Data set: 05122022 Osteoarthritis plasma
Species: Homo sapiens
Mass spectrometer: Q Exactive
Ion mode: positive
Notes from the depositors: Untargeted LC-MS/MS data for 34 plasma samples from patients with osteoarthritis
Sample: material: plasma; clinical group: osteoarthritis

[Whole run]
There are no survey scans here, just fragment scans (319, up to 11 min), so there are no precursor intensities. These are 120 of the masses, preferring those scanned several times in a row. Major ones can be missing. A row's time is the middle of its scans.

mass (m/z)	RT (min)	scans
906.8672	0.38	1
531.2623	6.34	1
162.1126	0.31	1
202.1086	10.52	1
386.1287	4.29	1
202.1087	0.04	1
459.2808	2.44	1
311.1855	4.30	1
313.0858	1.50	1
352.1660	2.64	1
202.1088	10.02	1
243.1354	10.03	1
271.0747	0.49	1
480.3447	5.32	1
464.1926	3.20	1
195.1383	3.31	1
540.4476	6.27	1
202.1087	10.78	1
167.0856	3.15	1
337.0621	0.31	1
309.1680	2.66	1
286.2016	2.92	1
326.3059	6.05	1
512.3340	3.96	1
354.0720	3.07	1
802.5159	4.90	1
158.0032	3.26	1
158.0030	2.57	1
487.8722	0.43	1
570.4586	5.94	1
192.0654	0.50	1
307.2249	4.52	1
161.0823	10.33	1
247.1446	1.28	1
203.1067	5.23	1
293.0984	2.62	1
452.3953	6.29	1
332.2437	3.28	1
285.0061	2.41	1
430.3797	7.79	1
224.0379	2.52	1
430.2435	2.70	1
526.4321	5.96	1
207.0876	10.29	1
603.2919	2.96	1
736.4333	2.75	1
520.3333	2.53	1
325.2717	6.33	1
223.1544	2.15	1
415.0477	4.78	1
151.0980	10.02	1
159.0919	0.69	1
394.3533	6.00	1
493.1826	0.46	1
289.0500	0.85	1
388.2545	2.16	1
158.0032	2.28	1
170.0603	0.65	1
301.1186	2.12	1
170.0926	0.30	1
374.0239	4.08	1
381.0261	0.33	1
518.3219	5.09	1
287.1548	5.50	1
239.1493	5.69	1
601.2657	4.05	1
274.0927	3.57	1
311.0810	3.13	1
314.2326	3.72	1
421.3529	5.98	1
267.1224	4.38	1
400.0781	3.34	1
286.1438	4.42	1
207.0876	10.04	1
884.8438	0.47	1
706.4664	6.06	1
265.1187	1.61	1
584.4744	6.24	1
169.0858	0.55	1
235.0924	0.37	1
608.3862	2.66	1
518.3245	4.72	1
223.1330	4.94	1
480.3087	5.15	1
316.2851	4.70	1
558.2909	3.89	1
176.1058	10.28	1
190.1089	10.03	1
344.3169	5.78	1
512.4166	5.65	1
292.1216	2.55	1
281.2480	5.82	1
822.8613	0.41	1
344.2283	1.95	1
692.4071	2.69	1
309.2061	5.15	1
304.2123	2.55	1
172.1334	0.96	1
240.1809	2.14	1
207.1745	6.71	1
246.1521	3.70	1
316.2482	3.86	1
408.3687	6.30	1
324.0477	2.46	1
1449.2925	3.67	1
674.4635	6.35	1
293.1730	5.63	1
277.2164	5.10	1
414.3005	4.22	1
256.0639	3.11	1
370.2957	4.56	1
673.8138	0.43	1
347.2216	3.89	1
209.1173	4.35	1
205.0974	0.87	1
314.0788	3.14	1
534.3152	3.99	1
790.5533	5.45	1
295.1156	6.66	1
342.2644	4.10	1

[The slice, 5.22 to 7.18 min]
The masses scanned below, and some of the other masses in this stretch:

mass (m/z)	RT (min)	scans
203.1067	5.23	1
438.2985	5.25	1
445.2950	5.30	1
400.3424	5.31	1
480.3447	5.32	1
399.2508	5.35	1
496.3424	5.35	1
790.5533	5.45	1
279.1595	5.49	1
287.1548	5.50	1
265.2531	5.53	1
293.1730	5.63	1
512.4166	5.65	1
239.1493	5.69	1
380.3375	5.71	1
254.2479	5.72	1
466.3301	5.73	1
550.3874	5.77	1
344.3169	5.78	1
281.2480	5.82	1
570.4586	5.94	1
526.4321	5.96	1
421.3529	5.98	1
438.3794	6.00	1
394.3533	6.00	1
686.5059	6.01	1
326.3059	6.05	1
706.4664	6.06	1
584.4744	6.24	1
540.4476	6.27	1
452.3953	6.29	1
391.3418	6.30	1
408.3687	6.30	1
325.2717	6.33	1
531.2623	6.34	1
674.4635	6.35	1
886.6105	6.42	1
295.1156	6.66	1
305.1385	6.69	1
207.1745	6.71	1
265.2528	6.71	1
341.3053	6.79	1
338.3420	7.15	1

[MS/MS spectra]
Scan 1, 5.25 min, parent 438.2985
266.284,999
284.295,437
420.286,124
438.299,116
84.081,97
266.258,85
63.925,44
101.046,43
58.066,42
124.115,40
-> [M+H]+ of LPE O-16:1, C21H44NO6P. Estimated probability 0.90.
Fragment ions: 438.299: C21H45NO6P+ (precursor); 420.286: C21H43NO5P+; 284.295: C18H38NO+; 266.284: C18H36N+; 84.081: C5H10N+; 58.066: C3H8N+

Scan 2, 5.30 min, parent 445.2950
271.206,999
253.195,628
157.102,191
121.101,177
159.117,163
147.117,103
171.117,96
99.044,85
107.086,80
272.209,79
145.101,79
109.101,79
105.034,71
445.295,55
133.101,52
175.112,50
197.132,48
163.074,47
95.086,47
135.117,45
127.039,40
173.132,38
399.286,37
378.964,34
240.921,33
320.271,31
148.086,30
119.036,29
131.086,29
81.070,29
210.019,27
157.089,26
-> The ion is C27H41O5+. Estimated probability 1.00. Likely class: Steroids and steroid derivatives.
Fragment ions: 445.295: C27H41O5+ (precursor); 271.206: C19H27O+; 253.195: C19H25+; 197.132: C15H17+; 175.112: C12H15O+; 171.117: C13H15+; 159.117: C12H15+; 157.102: C12H13+; 147.117: C11H15+; 145.101: C11H13+; 135.117: C10H15+; 133.101: C10H13+; 127.039: C6H7O3+; 121.101: C9H13+; 109.101: C8H13+; 107.086: C8H11+; 105.034: C7H5O+; 99.044: C5H7O2+; 95.086: C7H11+

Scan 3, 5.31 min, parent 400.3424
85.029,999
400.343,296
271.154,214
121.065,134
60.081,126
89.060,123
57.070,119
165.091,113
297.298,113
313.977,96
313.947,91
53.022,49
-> The ion is C23H46NO4+. Estimated probability 1.00.
Fragment ions: 400.343: C23H46NO4+ (precursor); 165.091: C10H13O2+; 121.065: C8H9O+; 85.029: C4H5O2+; 60.081: C3H10N+; 57.070: C4H9+

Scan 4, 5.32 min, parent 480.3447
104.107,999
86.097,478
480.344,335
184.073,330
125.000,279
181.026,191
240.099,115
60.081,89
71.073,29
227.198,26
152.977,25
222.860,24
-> The ion is C24H51NO6P+. Estimated probability 1.00.
Fragment ions: 480.344: C24H51NO6P+ (precursor); 240.099: C8H19NO5P+; 184.073: C5H15NO4P+; 181.026: C5H10O5P+; 125.000: C2H6O4P+; 104.107: C5H14NO+; 86.097: C5H12N+; 60.081: C3H10N+

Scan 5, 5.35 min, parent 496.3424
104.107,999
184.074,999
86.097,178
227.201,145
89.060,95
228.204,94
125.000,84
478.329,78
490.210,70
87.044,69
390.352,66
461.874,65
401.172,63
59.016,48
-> Level 3: LPC 16:0 | C24H50NO7P | [M+H]+.
Fragment ions: 478.329: C24H49NO6P+; 227.201: C14H27O2+; 184.074: C5H15NO4P+; 125.000: C2H6O4P+; 104.107: C5H14NO+; 87.044: C4H7O2+; 86.097: C5H12N+

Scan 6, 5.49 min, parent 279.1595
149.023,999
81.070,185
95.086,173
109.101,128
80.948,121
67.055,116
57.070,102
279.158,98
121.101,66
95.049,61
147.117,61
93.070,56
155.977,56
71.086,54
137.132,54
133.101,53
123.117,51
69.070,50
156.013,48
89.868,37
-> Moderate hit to Dibutyl phthalate, CCCCOC(=O)c1ccccc1C(=O)OCCCC; C16H22O4 as [M+H]+. The formula is firmer than the structure. The isomer O=C1CCC2(CC1)OOC1(O2)C2CC3CC(C2)CC1C3 fits about as well.
Fragment ions: 279.158: C16H23O4+ (precursor); 149.023: C8H5O3+; 137.132: C10H17+; 133.101: C10H13+; 123.117: C9H15+; 121.101: C9H13+; 109.101: C8H13+; 95.086: C7H11+; 93.070: C7H9+; 81.070: C6H9+; 69.070: C5H9+; 67.055: C5H7+

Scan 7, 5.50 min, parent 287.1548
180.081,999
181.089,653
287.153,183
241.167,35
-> Ion C20H19N2+, likely [M+H]+ of C20H18N2; structure open. Estimated probability 0.90.
Structure candidates for C20H18N2 [M+H]+, most likely first: 11% N-(benzhydrylideneamino)-N-methylaniline, CN(N=C(c1ccccc1)c1ccccc1)c1ccccc1; 4% N-(3-methylphenyl)-1H-acridin-10-amine, Cc1cccc(NN2C3=CC=CCC3=Cc3ccccc32)c1; 85% not listed
Fragment ions: 287.153: C20H19N2+ (precursor); 181.089: C13H11N+•; 180.081: C13H10N+

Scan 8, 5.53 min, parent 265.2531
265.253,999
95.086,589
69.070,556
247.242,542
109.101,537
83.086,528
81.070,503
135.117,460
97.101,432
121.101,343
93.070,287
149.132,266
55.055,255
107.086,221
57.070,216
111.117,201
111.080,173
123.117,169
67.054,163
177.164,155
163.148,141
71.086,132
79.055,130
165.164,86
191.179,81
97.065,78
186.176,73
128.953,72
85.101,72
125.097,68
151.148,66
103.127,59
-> Lipid FA 18:1 (C18H34O2, [M+H-H2O]+), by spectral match.
Fragment ions: 265.253: C18H33O+ (precursor); 247.242: C18H31+; 191.179: C14H23+; 177.164: C13H21+; 165.164: C12H21+; 163.148: C12H19+; 151.148: C11H19+; 149.132: C11H17+; 135.117: C10H15+; 125.097: C8H13O+; 123.117: C9H15+; 121.101: C9H13+; 111.117: C8H15+; 111.080: C7H11O+; 109.101: C8H13+; 107.086: C8H11+; 97.101: C7H13+; 97.065: C6H9O+; 95.086: C7H11+; 93.070: C7H9+; 85.101: C6H13+; 83.086: C6H11+; 81.070: C6H9+; 79.055: C6H7+; 71.086: C5H11+; 69.070: C5H9+; 67.054: C5H7+; 57.070: C4H9+; 55.055: C4H7+

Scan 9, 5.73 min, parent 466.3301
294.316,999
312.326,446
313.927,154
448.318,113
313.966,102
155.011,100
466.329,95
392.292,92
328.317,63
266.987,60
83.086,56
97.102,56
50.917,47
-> Ion C23H49NO6P+, likely [M+H]+ of C23H48NO6P; structure open. Estimated probability 0.95.
Fragment ions: 466.329: C23H49NO6P+ (precursor); 448.318: C23H47NO5P+; 392.292: C20H43NO4P+; 312.326: C20H42NO+; 294.316: C20H40N+; 155.011: C3H8O5P+; 97.102: C7H13+; 83.086: C6H11+

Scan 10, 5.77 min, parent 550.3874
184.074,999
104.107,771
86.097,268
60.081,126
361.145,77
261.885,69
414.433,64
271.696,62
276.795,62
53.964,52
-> Fragments are those of a lysophosphatidylcholine. Mass fits LPC 20:1, C28H56NO7P, as [M+H]+.
Fragment ions: 184.074: C5H15NO4P+; 104.107: C5H14NO+; 86.097: C5H12N+; 60.081: C3H10N+

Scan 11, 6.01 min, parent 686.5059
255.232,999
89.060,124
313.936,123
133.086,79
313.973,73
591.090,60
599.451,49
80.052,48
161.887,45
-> Tentatively CCCCCCCCCCCCCC(=O)OCCOCCOCCOCCOCCOCCOCCOCCOCCOCCO or a related isomer (C34H68O12, [M+NH4]+). Estimated probability 0.59.
Fragment ions: 255.232: C16H31O2+; 133.086: C6H13O3+; 89.060: C4H9O2+

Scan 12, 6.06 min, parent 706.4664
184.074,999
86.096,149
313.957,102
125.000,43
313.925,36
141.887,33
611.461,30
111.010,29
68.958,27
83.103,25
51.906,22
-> The ion is C36H69NO10P+. Estimated probability 0.98.
Fragment ions: 184.074: C5H15NO4P+; 125.000: C2H6O4P+; 86.096: C5H12N+

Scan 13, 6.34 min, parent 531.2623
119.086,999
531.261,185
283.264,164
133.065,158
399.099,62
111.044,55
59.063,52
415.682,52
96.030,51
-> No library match. No formula scored well. Low-mass fragments fit 119.086 C9H11+, 111.044 C6H7O2+.

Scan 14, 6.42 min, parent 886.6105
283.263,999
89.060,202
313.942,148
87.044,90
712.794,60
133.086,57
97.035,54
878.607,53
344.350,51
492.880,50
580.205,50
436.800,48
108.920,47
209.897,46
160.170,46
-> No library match. No formula scored well. Low-mass fragments fit 133.086 C6H13O3+, 89.060 C4H9O2+, 87.044 C4H7O2+.

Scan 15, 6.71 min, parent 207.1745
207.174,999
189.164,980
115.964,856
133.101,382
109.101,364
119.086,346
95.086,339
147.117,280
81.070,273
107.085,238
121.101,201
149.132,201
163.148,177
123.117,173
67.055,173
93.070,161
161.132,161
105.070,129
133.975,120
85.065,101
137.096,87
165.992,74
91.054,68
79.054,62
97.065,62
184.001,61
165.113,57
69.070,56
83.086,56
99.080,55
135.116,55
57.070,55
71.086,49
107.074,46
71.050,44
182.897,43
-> The ion is C14H23O+. Estimated probability 1.00.
Fragment ions: 207.174: C14H23O+ (precursor); 189.164: C14H21+; 163.148: C12H19+; 161.132: C12H17+; 149.132: C11H17+; 147.117: C11H15+; 137.096: C9H13O+; 135.116: C10H15+; 133.101: C10H13+; 123.117: C9H15+; 121.101: C9H13+; 119.086: C9H11+; 109.101: C8H13+; 107.085: C8H11+; 105.070: C8H9+; 99.080: C6H11O+; 97.065: C6H9O+; 95.086: C7H11+; 93.070: C7H9+; 91.054: C7H7+; 85.065: C5H9O+; 83.086: C6H11+; 81.070: C6H9+; 79.054: C6H7+; 71.086: C5H11+; 71.050: C4H7O+; 69.070: C5H9+; 67.055: C5H7+; 57.070: C4H9+

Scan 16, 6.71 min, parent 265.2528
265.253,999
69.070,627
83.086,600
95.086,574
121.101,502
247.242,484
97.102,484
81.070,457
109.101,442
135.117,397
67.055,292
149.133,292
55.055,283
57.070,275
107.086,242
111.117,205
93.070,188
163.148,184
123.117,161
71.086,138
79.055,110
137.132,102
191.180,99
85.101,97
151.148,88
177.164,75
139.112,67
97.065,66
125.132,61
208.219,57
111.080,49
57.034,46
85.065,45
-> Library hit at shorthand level: FA 18:1 | C18H34O2 | [M+H-H2O]+. The chain is known only by its carbons and double bonds.
Fragment ions: 265.253: C18H33O+ (precursor); 247.242: C18H31+; 191.180: C14H23+; 177.164: C13H21+; 163.148: C12H19+; 151.148: C11H19+; 149.133: C11H17+; 139.112: C9H15O+; 137.132: C10H17+; 135.117: C10H15+; 125.132: C9H17+; 123.117: C9H15+; 121.101: C9H13+; 111.117: C8H15+; 111.080: C7H11O+; 109.101: C8H13+; 107.086: C8H11+; 97.102: C7H13+; 97.065: C6H9O+; 95.086: C7H11+; 93.070: C7H9+; 85.101: C6H13+; 85.065: C5H9O+; 83.086: C6H11+; 81.070: C6H9+; 79.055: C6H7+; 71.086: C5H11+; 69.070: C5H9+; 67.055: C5H7+; 57.070: C4H9+; 57.034: C3H5O+; 55.055: C4H7+

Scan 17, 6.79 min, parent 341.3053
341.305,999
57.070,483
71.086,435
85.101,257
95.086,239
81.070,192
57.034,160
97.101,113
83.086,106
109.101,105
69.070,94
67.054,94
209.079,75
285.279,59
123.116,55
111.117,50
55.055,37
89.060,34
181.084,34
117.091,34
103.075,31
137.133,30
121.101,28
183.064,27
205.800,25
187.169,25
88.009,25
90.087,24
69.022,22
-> Likely the lipid MG 18:0 (C21H42O4, [M+H-H2O]+). Estimated probability 0.81.
Fragment ions: 341.305: C21H41O3+ (precursor); 285.279: C18H37O2+; 187.169: C11H23O2+; 137.133: C10H17+; 123.116: C9H15+; 121.101: C9H13+; 117.091: C6H13O2+; 111.117: C8H15+; 109.101: C8H13+; 103.075: C5H11O2+; 97.101: C7H13+; 95.086: C7H11+; 85.101: C6H13+; 83.086: C6H11+; 81.070: C6H9+; 71.086: C5H11+; 69.070: C5H9+; 67.054: C5H7+; 57.070: C4H9+; 57.034: C3H5O+; 55.055: C4H7+

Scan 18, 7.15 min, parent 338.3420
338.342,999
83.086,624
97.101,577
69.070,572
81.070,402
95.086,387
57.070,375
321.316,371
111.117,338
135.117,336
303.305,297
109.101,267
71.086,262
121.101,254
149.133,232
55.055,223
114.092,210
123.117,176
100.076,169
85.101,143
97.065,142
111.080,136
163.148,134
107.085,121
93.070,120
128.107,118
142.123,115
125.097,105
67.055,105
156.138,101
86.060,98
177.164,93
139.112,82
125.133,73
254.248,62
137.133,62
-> FA 22:1 amide, C22H43NO, [M+H]+ (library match).
Fragment ions: 338.342: C22H44NO+ (precursor); 321.316: C22H41O+; 303.305: C22H39+; 254.248: C16H32NO+; 177.164: C13H21+; 163.148: C12H19+; 156.138: C9H18NO+; 149.133: C11H17+; 142.123: C8H16NO+; 139.112: C9H15O+; 137.133: C10H17+; 135.117: C10H15+; 128.107: C7H14NO+; 125.133: C9H17+; 125.097: C8H13O+; 123.117: C9H15+; 121.101: C9H13+; 114.092: C6H12NO+; 111.117: C8H15+; 111.080: C7H11O+; 109.101: C8H13+; 107.085: C8H11+; 100.076: C5H10NO+; 97.101: C7H13+; 97.065: C6H9O+; 95.086: C7H11+; 93.070: C7H9+; 86.060: C4H8NO+; 85.101: C6H13+; 83.086: C6H11+; 81.070: C6H9+; 71.086: C5H11+; 69.070: C5H9+; 67.055: C5H7+; 57.070: C4H9+; 55.055: C4H7+

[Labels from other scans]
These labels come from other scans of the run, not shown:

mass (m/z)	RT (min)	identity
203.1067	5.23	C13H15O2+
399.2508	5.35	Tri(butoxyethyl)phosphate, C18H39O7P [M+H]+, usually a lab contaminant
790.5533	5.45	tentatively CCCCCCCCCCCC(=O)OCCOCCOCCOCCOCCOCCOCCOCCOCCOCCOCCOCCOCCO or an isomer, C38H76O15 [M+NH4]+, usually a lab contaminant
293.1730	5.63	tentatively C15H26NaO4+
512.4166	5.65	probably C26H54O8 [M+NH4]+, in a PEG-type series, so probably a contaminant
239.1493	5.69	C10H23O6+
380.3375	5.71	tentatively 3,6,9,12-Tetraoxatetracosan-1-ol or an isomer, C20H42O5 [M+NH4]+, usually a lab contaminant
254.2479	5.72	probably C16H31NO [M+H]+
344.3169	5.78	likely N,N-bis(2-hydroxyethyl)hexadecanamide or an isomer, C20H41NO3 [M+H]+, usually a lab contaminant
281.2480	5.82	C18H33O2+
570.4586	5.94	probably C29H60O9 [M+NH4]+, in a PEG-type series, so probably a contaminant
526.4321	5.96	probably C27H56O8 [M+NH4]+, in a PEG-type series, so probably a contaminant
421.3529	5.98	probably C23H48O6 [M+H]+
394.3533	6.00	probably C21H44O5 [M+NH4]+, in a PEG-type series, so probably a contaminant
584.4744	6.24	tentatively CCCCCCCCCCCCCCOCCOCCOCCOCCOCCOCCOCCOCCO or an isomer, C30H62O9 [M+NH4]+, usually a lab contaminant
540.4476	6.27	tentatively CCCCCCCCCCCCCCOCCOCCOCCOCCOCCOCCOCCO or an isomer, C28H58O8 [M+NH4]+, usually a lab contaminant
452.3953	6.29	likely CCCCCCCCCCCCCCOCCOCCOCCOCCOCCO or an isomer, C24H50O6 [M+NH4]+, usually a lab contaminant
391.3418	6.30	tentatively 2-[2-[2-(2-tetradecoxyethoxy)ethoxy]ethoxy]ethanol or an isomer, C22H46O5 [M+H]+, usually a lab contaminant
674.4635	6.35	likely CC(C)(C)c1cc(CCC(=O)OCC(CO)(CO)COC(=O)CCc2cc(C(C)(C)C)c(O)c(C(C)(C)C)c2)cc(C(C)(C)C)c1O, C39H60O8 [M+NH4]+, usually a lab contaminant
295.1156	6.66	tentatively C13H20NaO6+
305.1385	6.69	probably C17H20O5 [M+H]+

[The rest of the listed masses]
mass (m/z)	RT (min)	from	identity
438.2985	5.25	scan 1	LPE O-16:1, C21H44NO6P [M+H]+
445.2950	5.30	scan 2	C27H41O5+
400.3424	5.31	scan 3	C23H46NO4+
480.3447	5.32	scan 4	C24H51NO6P+
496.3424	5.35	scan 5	LPC 16:0, C24H50NO7P [M+H]+
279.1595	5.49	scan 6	tentatively Dibutyl phthalate or an isomer, C16H22O4 [M+H]+, usually a lab contaminant
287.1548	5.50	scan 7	probably C20H18N2 [M+H]+
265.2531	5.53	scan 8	putatively FA 18:1, C18H34O2 [M+H-H2O]+
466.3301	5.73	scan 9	probably C23H48NO6P [M+H]+
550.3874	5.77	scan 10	LPC 20:1, C28H56NO7P [M+H]+
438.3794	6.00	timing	probably [M+NH4]+ of the molecule that gives 421.3529 (C23H48O6)
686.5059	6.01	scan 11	tentatively CCCCCCCCCCCCCC(=O)OCCOCCOCCOCCOCCOCCOCCOCCOCCOCCO or an isomer, C34H68O12 [M+NH4]+, usually a lab contaminant
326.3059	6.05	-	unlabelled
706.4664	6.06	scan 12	C36H69NO10P+
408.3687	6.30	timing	probably [M+NH4]+ of the molecule that gives 391.3418 (C22H46O5), usually a lab contaminant
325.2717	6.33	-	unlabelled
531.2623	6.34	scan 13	unlabelled
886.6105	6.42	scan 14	unlabelled
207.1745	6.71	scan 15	C14H23O+
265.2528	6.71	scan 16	putatively FA 18:1, C18H34O2 [M+H-H2O]+
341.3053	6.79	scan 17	likely MG 18:0, C21H42O4 [M+H-H2O]+
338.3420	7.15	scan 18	putatively FA 22:1 amide, C22H43NO [M+H]+, usually a lab contaminant

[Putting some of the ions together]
- At 5.98 min, 2 masses probably come from one molecule, C23H48O6: 421.3529 [M+H]+ and 438.3794 [M+NH4]+.
- At 6.30 min, 2 masses probably come from one molecule, tentatively 2-[2-[2-(2-tetradecoxyethoxy)ethoxy]ethoxy]ethanol or an isomer (C22H46O5), usually a lab contaminant: 391.3418 [M+H]+ and 408.3687 [M+NH4]+.